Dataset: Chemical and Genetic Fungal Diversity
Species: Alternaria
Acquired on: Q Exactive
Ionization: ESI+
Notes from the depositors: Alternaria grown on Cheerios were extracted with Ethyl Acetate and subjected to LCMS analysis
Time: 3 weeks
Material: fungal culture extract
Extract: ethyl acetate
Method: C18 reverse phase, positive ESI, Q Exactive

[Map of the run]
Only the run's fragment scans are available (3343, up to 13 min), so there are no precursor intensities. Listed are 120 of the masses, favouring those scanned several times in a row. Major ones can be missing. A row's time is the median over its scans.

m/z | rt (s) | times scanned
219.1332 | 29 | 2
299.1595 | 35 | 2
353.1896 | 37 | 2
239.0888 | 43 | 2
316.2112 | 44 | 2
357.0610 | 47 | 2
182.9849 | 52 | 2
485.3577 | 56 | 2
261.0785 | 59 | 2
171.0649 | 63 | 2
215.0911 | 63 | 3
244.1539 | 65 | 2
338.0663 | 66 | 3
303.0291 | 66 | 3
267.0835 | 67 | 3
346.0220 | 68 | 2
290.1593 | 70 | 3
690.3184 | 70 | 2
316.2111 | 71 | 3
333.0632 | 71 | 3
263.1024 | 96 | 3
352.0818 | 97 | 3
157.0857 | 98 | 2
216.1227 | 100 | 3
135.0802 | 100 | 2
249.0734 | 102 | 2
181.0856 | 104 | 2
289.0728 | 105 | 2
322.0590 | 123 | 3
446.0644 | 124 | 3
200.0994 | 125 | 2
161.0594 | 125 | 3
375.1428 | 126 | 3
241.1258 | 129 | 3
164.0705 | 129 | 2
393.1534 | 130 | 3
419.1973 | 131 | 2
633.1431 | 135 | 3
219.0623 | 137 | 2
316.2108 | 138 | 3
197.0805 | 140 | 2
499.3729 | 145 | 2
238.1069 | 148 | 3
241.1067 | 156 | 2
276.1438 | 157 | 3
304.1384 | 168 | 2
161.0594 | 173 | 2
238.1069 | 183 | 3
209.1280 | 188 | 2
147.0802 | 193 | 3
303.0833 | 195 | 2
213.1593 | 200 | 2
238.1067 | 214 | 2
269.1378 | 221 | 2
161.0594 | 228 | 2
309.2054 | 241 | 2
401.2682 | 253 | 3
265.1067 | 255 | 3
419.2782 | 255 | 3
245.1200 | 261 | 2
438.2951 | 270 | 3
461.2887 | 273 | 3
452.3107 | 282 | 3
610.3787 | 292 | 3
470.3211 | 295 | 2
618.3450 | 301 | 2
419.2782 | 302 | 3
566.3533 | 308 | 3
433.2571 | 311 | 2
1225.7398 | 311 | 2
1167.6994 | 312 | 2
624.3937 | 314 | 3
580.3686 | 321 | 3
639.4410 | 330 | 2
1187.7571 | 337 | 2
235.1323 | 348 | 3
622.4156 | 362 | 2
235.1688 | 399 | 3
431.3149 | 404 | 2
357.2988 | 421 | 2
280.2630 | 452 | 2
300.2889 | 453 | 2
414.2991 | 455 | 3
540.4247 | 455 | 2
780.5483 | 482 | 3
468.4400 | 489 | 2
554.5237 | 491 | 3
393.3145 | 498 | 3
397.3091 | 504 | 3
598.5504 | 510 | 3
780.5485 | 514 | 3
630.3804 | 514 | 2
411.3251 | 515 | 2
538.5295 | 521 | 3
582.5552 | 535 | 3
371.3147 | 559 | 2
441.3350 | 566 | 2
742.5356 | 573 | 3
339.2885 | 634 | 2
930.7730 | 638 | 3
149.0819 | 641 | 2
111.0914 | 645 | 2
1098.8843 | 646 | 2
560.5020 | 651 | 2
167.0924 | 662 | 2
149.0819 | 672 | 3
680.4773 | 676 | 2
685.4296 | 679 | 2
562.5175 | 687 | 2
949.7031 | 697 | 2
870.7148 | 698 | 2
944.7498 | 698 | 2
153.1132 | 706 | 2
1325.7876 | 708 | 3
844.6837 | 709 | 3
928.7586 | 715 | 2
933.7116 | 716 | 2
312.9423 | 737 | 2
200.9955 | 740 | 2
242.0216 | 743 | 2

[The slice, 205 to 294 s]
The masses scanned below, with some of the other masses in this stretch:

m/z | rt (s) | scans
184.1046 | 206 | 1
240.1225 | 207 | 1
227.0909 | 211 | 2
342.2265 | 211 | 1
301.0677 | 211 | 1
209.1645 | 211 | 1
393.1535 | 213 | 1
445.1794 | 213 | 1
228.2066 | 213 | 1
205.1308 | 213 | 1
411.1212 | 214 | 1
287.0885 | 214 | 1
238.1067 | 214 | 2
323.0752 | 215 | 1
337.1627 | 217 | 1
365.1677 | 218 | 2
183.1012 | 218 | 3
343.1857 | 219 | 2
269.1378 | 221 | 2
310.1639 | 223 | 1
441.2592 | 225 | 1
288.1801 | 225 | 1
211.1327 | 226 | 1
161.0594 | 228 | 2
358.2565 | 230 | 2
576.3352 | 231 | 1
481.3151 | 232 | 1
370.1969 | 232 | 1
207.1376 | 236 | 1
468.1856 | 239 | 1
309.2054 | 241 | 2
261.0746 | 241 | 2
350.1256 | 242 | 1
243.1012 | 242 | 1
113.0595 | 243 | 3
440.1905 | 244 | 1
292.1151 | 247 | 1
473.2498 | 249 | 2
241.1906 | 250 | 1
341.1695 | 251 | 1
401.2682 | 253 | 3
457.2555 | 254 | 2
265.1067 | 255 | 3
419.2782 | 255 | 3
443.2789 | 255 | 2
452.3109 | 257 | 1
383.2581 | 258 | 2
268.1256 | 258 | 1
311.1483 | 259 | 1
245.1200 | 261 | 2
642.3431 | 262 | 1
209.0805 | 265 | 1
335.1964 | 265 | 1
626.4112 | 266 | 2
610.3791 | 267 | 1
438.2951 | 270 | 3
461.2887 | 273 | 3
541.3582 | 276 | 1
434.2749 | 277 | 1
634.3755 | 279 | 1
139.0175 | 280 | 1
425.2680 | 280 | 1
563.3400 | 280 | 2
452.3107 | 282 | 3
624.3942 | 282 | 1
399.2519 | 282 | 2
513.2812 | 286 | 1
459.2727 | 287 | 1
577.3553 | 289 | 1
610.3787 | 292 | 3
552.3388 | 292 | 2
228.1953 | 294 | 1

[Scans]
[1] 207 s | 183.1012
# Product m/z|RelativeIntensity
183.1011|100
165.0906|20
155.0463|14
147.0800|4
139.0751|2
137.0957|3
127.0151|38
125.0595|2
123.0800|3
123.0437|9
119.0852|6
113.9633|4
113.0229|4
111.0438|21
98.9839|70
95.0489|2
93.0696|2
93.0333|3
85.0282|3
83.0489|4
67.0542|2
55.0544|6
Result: Ion formula C10H15O3+; adduct and structure open.

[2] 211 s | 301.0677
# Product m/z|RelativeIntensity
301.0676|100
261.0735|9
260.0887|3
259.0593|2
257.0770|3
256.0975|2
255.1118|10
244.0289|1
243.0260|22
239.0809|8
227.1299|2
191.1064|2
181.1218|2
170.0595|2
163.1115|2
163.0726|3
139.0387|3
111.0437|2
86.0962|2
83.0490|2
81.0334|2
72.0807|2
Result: Likely formula C14H14O6 ([M+Na]+, ion C14H14NaO6+). This scan alone may not settle the call. Confidence 0.91.
Annotated peaks: 81.0334 C5H5O+; 83.0490 C5H7O+; 111.0437 C6H7O2+; 139.0387 C7H7O3+; 243.0260 C11H8NaO5+; 257.0770 C13H14NaO4+; 259.0593 C14H11O5+; 301.0676 C14H14NaO6+ (precursor)

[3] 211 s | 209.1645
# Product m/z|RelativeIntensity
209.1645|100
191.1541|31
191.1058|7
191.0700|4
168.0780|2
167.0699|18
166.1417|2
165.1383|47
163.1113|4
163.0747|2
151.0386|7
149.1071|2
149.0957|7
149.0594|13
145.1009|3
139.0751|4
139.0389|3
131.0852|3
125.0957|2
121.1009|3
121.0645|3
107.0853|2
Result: Tentative composition C12H21N2O+. Confidence 0.59.
Annotated peaks: 107.0853 C8H11+; 121.0645 C8H9O+; 121.1009 C9H13+; 125.0957 C8H13O+; 131.0852 C10H11+; 145.1009 C11H13+; 149.0957 C10H13O+; 149.1071 C9H13N2+; 163.1113 C11H15O+; 165.1383 C10H17N2+; 191.1541 C12H19N2+; 209.1645 C12H21N2O+ (precursor)

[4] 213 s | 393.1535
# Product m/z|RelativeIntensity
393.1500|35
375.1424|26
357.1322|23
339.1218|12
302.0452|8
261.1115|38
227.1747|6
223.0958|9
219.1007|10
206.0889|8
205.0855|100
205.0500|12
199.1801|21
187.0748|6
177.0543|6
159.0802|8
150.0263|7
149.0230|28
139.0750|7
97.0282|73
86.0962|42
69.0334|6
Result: Mass differences fit H2O to 375.1424, 2 H2O to 357.1322, 3 H2O to 339.1218, C5H8O4 to 261.1115. Small ions: 97.0282 C5H5O2+, 86.0962 C5H12N+, 69.0334 C4H5O+. Possible markers: 86.0962 (leucine or isoleucine immonium). Formula: undetermined. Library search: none.

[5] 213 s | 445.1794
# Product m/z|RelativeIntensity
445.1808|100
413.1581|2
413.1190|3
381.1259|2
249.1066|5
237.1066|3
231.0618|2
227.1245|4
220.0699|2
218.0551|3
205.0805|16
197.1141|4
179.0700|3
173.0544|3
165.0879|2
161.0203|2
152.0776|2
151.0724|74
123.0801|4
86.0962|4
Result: Small ions: 123.0801 C8H11O+. Formula: undetermined. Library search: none.

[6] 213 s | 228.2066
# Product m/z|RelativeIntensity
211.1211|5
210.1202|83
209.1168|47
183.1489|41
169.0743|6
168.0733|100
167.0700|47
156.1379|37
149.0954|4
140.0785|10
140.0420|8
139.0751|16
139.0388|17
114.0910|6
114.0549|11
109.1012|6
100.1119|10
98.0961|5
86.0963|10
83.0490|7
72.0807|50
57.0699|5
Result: Ion formula C12H26N3O+; adduct and structure open. This scan alone may not settle the call. Much of the strong signal is not assigned to this ion.

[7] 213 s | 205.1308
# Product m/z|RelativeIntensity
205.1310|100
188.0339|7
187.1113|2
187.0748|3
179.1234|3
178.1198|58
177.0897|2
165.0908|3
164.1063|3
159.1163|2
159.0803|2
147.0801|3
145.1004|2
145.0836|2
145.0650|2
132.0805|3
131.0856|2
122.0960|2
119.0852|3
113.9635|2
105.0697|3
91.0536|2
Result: Tentative composition C10H18N2NaO+. This scan alone may not settle the call. Confidence 0.81.
Annotated peaks: 105.0697 C8H9+; 119.0852 C9H11+; 132.0805 C9H10N+; 164.1063 C10H14NO+; 178.1198 C9H17NNaO+; 205.1310 C10H18N2NaO+ (precursor)

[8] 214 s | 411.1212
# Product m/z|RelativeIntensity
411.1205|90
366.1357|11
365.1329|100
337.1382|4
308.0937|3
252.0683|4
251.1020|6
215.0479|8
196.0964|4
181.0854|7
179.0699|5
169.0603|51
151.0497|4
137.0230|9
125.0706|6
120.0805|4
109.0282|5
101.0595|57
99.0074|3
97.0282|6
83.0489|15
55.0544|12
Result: Ranked ion formulas (unconfirmed): C18H23N2O7S+ 0.65. If right, neutral C18H22N2O7S, [M+H]+. Under C18H23N2O7S+: fragment formulas: 365.1329 C17H21N2O7+, 252.0683 C12H14NO3S+, 251.1020 C12H15N2O4+, 196.0964 C10H14NO3+, 181.0854 C10H13O3+, 179.0699 C10H11O3+, 169.0603 C7H9N2O3+, 151.0497 C7H7N2O2+, 137.0230 C7H5O3+, 125.0706 C6H9N2O+, 109.0282 C6H5O2+, 101.0595 C5H9O2+, 97.0282 C5H5O2+, 83.0489 C5H7O+, 55.0544 C4H7+. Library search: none.

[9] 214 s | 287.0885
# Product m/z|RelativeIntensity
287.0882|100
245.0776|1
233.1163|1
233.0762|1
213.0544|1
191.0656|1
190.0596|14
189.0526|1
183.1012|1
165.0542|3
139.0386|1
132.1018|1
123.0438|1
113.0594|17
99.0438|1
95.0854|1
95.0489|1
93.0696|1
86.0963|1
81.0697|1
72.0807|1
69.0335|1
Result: Tentative composition C14H16NaO5+. Confidence 0.51.
Annotated peaks: 69.0335 C4H5O+; 81.0697 C6H9+; 93.0696 C7H9+; 95.0489 C6H7O+; 95.0854 C7H11+; 113.0594 C6H9O2+; 123.0438 C7H7O2+; 139.0386 C7H7O3+; 165.0542 C9H9O3+; 183.1012 C10H15O3+; 189.0526 C9H10NaO3+; 190.0596 C9H11NaO3+•; 213.0544 C13H9O3+; 245.0776 C12H14NaO4+; 287.0882 C14H16NaO5+ (precursor)

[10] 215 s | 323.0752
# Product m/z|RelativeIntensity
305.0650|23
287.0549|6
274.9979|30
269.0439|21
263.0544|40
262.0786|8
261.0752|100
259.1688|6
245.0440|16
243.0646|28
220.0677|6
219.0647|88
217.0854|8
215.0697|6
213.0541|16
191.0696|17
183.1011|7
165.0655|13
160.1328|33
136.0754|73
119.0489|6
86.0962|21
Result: Mass differences fit H2O to 305.0650, 3 H2O to 269.0439, C2H4O2 to 263.0544. Small ions: 136.0754 C8H10NO+, 86.0962 C5H12N+. Possible markers: 136.0754 (tyrosine immonium), 86.0962 (leucine or isoleucine immonium). Formula: undetermined. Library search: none.

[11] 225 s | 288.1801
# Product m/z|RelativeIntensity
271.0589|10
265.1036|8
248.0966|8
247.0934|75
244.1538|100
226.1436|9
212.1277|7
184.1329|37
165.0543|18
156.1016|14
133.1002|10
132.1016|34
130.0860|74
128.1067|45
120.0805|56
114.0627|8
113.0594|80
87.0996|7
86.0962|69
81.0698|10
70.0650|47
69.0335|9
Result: Likely formula C14H25NO5 ([M+H]+, ion C14H26NO5+). This scan alone may not settle the call. Confidence 0.82.
Annotated peaks: 69.0335 C4H5O+; 70.0650 C4H8N+; 81.0698 C6H9+; 86.0962 C5H12N+; 113.0594 C6H9O2+; 120.0805 C8H10N+; 128.1067 C7H14NO+; 130.0860 C6H12NO2+; 132.1016 C6H14NO2+; 133.1002 C10H13+; 156.1016 C8H14NO2+; 184.1329 C10H18NO2+; 212.1277 C11H18NO3+; 226.1436 C12H20NO3+; 244.1538 C12H22NO4+

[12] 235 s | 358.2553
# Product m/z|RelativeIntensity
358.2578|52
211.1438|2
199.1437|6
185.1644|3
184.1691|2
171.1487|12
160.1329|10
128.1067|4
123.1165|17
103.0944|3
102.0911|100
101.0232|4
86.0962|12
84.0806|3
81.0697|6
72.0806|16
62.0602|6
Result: Small ions: 160.1329 C8H18NO2+, 123.1165 C9H15+, 102.0911 C5H12NO+, 86.0962 C5H12N+, 81.0697 C6H9+, 72.0806 C4H10N+, 62.0602 C2H8NO+. Formula: undetermined. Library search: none.

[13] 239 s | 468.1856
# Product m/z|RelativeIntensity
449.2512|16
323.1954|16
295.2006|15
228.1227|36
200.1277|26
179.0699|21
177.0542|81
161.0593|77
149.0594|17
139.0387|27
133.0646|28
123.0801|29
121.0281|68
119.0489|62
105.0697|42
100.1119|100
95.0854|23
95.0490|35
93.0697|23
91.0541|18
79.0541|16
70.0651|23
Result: Tentative composition C22H30NO10+. Confidence 0.70.
Annotated peaks: 79.0541 C6H7+; 91.0541 C7H7+; 93.0697 C7H9+; 95.0490 C6H7O+; 95.0854 C7H11+; 105.0697 C8H9+; 119.0489 C8H7O+; 121.0281 C7H5O2+; 123.0801 C8H11O+; 133.0646 C9H9O+; 139.0387 C7H7O3+; 149.0594 C9H9O2+; 161.0593 C10H9O2+; 177.0542 C10H9O3+; 179.0699 C10H11O3+; 200.1277 C10H18NO3+; 228.1227 C11H18NO4+

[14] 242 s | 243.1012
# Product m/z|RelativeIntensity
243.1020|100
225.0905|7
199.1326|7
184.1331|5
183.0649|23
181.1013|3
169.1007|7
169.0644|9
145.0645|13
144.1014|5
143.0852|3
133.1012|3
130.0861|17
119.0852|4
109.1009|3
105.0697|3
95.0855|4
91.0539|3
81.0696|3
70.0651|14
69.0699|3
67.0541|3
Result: Mass differences fit H2O to 225.0905, C2H2O3 to 169.1007. Small ions: 169.1007 C13H13+, 143.0852 C11H11+, 133.1012 C10H13+, 119.0852 C9H11+, 105.0697 C8H9+, 95.0855 C7H11+, 91.0539 C7H7+, 81.0696 C6H9+, 70.0651 C4H8N+, 69.0699 C5H9+, 67.0541 C5H7+. Possible markers: 70.0651 (proline immonium). Formula: undetermined. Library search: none.

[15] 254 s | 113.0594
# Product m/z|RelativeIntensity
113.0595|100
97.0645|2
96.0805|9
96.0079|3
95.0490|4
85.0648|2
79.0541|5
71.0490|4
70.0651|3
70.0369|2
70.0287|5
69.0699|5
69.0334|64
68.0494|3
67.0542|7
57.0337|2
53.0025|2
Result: [M+H-H2O]+ of C6H10O3; best candidate, uncertain: (Hydroxyethyl)methacrylate, C=C(C)C(=O)OCCO. Confidence 0.67.
Structure candidates for C6H10O3 [M+H-H2O]+, most likely first: (Hydroxyethyl)methacrylate, C=C(C)C(=O)OCCO (0.67); something else (0.33)
Annotated peaks: 67.0542 C5H7+; 69.0334 C4H5O+; 69.0699 C5H9+; 71.0490 C4H7O+; 95.0490 C6H7O+; 113.0595 C6H9O2+ (precursor)

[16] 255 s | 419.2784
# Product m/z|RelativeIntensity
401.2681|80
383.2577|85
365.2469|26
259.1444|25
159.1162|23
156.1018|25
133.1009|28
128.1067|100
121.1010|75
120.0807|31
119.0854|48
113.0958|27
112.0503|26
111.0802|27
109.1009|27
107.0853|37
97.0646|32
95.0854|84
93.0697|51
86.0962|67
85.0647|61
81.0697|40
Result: Mass differences fit H2O to 401.2681, 2 H2O to 383.2577, 3 H2O to 365.2469. Small ions: 159.1162 C12H15+, 156.1018 C8H14NO2+, 133.1009 C10H13+, 128.1067 C7H14NO+, 121.1010 C9H13+, 120.0807 C8H10N+, 119.0854 C9H11+, 113.0958 C7H13O+, 112.0503 C4H6N3O+, 111.0802 C7H11O+, 109.1009 C8H13+, 107.0853 C8H11+, 97.0646 C6H9O+, 95.0854 C7H11+, 93.0697 C7H9+, 86.0962 C5H12N+, 85.0647 C5H9O+, 81.0697 C6H9+. Possible markers: 120.0807 (phenylalanine immonium), 86.0962 (leucine or isoleucine immonium). Formula: undetermined. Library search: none.

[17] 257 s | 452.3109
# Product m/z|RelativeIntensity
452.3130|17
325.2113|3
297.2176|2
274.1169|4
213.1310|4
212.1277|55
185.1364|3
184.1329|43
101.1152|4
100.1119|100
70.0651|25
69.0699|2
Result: Likely formula C24H41N3O5 ([M+H]+, ion C24H42N3O5+). Confidence 0.81.
Annotated peaks: 70.0651 C4H8N+; 100.1119 C6H14N+; 184.1329 C10H18NO2+; 212.1277 C11H18NO3+; 452.3130 C24H42N3O5+ (precursor)

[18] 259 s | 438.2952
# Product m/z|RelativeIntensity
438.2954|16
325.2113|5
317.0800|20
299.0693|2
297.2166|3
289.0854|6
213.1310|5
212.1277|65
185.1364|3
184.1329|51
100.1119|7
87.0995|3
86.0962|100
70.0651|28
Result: Likely formula C23H39N3O5 ([M+H]+, ion C23H40N3O5+). Confidence 0.82. Likely class: Peptidomimetics.
Annotated peaks: 70.0651 C4H8N+; 86.0962 C5H12N+; 100.1119 C6H14N+; 184.1329 C10H18NO2+; 212.1277 C11H18NO3+; 325.2113 C17H29N2O4+; 438.2954 C23H40N3O5+ (precursor)

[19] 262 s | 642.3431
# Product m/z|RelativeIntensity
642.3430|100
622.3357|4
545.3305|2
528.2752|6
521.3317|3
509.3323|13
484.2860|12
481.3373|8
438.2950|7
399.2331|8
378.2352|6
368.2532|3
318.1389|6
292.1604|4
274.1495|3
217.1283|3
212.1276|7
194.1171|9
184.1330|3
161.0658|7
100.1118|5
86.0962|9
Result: Mass differences fit HF to 622.3357. Small ions: 100.1118 C6H14N+, 86.0962 C5H12N+. Possible markers: 86.0962 (leucine or isoleucine immonium). Formula: undetermined. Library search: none.

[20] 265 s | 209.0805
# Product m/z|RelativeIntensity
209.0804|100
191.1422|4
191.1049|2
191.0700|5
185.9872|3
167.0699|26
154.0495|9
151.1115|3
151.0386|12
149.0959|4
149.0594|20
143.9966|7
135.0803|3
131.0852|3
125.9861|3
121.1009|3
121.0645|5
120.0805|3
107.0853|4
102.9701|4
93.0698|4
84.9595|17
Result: Mass differences fit H2O to 191.0700, C2H2O to 167.0699, C2H4O2 to 149.0594, C2H2O3 to 135.0803. Small ions: 154.0495 C7H8NO3+, 149.0959 C10H13O+, 135.0803 C9H11O+, 131.0852 C10H11+, 121.1009 C9H13+, 121.0645 C8H9O+, 107.0853 C8H11+, 93.0698 C7H9+. Formula: undetermined. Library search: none.

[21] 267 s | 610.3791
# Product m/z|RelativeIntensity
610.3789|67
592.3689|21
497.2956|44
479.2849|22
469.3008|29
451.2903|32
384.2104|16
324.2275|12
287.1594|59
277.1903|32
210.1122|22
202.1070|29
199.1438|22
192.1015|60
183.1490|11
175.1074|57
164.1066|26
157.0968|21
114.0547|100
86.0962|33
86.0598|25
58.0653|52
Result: [M+H]+ of C30H51N5O8; a weak lead is Hydroxydestruxin B, CCC(C)C1NC(=O)C2CCCN2C(=O)C(CC(C)(C)O)OC(=O)CCNC(=O)C(C)N(C)C(=O)C(C(C)C)N(C)C1=O or something close to it. Confidence 0.52.
Structure candidates for C30H51N5O8 [M+H]+, most likely first: Hydroxydestruxin B, CCC(C)C1NC(=O)C2CCCN2C(=O)C(CC(C)(C)O)OC(=O)CCNC(=O)C(C)N(C)C(=O)C(C(C)C)N(C)C1=O (0.26); something else (0.74)
Annotated peaks: 58.0653 C3H8N+; 86.0598 C4H8NO+; 86.0962 C5H12N+; 114.0547 C5H8NO2+; 157.0968 C7H13N2O2+; 164.1066 C10H14NO+; 175.1074 C7H15N2O3+; 183.1490 C10H19N2O+; 192.1015 C11H14NO2+; 199.1438 C10H19N2O2+; 202.1070 C9H16NO4+; 210.1122 C11H16NO3+; 277.1903 C16H25N2O2+; 287.1594 C13H23N2O5+; 324.2275 C17H30N3O3+; 451.2903 C23H39N4O5+; 469.3008 C23H41N4O6+; 479.2849 C24H39N4O6+; 497.2956 C24H41N4O7+; 592.3689 C30H50N5O7+; 610.3789 C30H52N5O8+ (precursor)

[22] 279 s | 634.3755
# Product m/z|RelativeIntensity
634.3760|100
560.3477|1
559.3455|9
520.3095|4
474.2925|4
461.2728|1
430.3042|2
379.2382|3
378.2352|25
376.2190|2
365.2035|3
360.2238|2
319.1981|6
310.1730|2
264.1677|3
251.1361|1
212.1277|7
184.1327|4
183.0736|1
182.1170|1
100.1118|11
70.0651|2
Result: Likely formula C30H53N5O8 ([M+Na]+, ion C30H53N5NaO8+). Confidence 0.83.
Annotated peaks: 70.0651 C4H8N+; 100.1118 C6H14N+; 182.1170 C10H16NO2+; 183.0736 C6H12N2NaO3+; 184.1327 C10H18NO2+; 212.1277 C11H18NO3+; 251.1361 C11H20N2NaO3+; 264.1677 C12H23N3NaO2+; 310.1730 C13H25N3NaO4+; 461.2728 C22H38N4NaO5+; 520.3095 C24H43N5NaO6+; 559.3455 C28H48N4NaO6+; 634.3760 C30H53N5NaO8+ (precursor)

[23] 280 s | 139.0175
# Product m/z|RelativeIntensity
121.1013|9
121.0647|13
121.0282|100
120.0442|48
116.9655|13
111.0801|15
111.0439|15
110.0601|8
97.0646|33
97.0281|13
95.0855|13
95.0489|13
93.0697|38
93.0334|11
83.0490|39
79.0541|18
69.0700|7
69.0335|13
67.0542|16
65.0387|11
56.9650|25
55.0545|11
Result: Probably not a sample metabolite as such: calcium adduct ion, CaC4H7N2O+. This scan alone may not settle the call. Confidence 0.77.

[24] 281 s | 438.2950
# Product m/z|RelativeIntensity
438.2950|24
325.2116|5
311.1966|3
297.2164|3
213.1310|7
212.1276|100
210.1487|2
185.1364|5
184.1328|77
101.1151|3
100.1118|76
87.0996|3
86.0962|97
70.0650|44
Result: Likely formula C23H39N3O5 ([M+H]+, ion C23H40N3O5+). Confidence 0.82.
Annotated peaks: 70.0650 C4H8N+; 86.0962 C5H12N+; 100.1118 C6H14N+; 184.1328 C10H18NO2+; 212.1276 C11H18NO3+; 325.2116 C17H29N2O4+; 438.2950 C23H40N3O5+ (precursor)

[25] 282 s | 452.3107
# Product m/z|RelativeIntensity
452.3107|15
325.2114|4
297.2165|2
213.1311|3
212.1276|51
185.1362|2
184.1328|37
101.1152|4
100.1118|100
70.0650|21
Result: Likely formula C24H41N3O5 ([M+H]+, ion C24H42N3O5+). Confidence 0.81. Likely class: Peptidomimetics.
Annotated peaks: 70.0650 C4H8N+; 100.1118 C6H14N+; 184.1328 C10H18NO2+; 212.1276 C11H18NO3+; 452.3107 C24H42N3O5+ (precursor)

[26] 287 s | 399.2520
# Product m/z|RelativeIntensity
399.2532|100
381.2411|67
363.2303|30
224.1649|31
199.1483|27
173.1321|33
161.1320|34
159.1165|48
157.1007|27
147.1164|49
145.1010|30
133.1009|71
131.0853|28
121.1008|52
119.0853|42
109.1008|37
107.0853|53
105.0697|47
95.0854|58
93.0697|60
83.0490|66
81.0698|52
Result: Mass differences fit H2O to 381.2411, 2 H2O to 363.2303. Small ions: 173.1321 C13H17+, 161.1320 C12H17+, 159.1165 C12H15+, 157.1007 C12H13+, 147.1164 C11H15+, 145.1010 C11H13+, 133.1009 C10H13+, 131.0853 C10H11+, 121.1008 C9H13+, 119.0853 C9H11+, 109.1008 C8H13+, 107.0853 C8H11+, 105.0697 C8H9+, 95.0854 C7H11+, 93.0697 C7H9+, 83.0490 C5H7O+, 81.0698 C6H9+. Formula: undetermined. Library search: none.

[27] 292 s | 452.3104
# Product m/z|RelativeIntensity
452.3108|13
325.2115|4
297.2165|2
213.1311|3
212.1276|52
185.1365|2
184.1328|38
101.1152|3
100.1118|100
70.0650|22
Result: Likely formula C24H41N3O5 ([M+H]+, ion C24H42N3O5+). Confidence 0.81.
Annotated peaks: 70.0650 C4H8N+; 100.1118 C6H14N+; 184.1328 C10H18NO2+; 212.1276 C11H18NO3+; 452.3108 C24H42N3O5+ (precursor)

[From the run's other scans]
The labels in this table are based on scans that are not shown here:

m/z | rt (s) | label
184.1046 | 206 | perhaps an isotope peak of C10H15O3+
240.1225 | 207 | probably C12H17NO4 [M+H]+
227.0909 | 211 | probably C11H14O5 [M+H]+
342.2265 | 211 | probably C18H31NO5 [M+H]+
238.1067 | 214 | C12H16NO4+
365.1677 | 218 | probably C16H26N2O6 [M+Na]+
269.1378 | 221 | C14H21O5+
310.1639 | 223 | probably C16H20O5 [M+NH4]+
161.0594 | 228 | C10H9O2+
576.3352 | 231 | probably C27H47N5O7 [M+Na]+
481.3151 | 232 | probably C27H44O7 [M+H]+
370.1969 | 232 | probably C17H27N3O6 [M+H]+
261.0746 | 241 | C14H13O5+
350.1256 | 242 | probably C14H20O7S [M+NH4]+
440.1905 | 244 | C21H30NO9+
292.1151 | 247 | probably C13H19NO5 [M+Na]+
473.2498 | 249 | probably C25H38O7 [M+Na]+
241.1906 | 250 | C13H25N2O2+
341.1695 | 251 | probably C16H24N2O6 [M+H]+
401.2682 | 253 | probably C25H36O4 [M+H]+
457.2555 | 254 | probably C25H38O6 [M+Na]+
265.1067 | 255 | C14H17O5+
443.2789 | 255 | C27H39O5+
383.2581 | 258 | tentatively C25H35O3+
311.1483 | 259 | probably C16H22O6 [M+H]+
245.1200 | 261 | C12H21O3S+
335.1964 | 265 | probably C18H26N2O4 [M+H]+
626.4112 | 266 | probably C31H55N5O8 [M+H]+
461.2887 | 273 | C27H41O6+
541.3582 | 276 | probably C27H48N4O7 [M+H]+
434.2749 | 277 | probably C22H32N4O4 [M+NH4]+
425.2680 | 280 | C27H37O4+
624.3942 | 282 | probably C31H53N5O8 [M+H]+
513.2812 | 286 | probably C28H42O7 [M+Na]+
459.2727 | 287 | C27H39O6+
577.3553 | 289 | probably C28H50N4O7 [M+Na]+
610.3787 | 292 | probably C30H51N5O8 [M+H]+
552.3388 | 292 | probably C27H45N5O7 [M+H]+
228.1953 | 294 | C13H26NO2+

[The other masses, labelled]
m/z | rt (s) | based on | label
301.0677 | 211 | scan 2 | probably C14H14O6 [M+Na]+
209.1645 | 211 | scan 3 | tentatively C12H21N2O+
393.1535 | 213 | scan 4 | unlabelled
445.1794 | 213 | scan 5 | unlabelled
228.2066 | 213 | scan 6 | probably C12H26N3O+ (the spectrum may be mixed)
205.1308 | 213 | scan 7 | tentatively C10H18N2NaO+
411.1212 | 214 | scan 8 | unlabelled
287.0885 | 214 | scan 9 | tentatively C14H16NaO5+
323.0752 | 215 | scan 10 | unlabelled
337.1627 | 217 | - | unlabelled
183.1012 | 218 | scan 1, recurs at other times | probably C10H15O3+ (perhaps background, or a peak's tail)
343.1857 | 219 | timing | probably [M+H]+ of the molecule that gives 365.1677 (C16H26N2O6)
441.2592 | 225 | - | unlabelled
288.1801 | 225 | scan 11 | probably C14H25NO5 [M+H]+
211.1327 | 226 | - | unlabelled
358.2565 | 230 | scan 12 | unlabelled
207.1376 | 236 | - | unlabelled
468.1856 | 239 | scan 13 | tentatively C22H30NO10+
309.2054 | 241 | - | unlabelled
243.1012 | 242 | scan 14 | unlabelled
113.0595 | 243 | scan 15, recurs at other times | tentatively (Hydroxyethyl)methacrylate, C6H10O3 [M+H-H2O]+, usually a lab contaminant (perhaps background, or a peak's tail)
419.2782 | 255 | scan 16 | unlabelled
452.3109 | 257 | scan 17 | probably C24H41N3O5 [M+H]+
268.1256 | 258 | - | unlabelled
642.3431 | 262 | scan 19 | unlabelled
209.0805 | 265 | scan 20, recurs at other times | unlabelled (perhaps background, or a peak's tail)
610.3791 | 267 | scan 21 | tentatively Hydroxydestruxin B or an isomer, C30H51N5O8 [M+H]+
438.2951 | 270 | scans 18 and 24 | probably C23H39N3O5 [M+H]+
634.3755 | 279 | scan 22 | probably C30H53N5O8 [M+Na]+
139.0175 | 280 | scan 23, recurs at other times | probably a calcium adduct ion (perhaps background, or a peak's tail)
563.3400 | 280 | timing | probably [M+Na]+ of the molecule that gives 541.3582 (C27H48N4O7)
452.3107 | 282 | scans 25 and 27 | probably C24H41N3O5 [M+H]+
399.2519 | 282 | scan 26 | unlabelled

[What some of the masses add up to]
- At 218 s, 2 masses probably come from one molecule, C16H26N2O6: 365.1677 [M+Na]+ and 343.1857 [M+H]+.
- At 276 s, 2 masses probably come from one molecule, C27H48N4O7: 541.3582 [M+H]+ and 563.3400 [M+Na]+.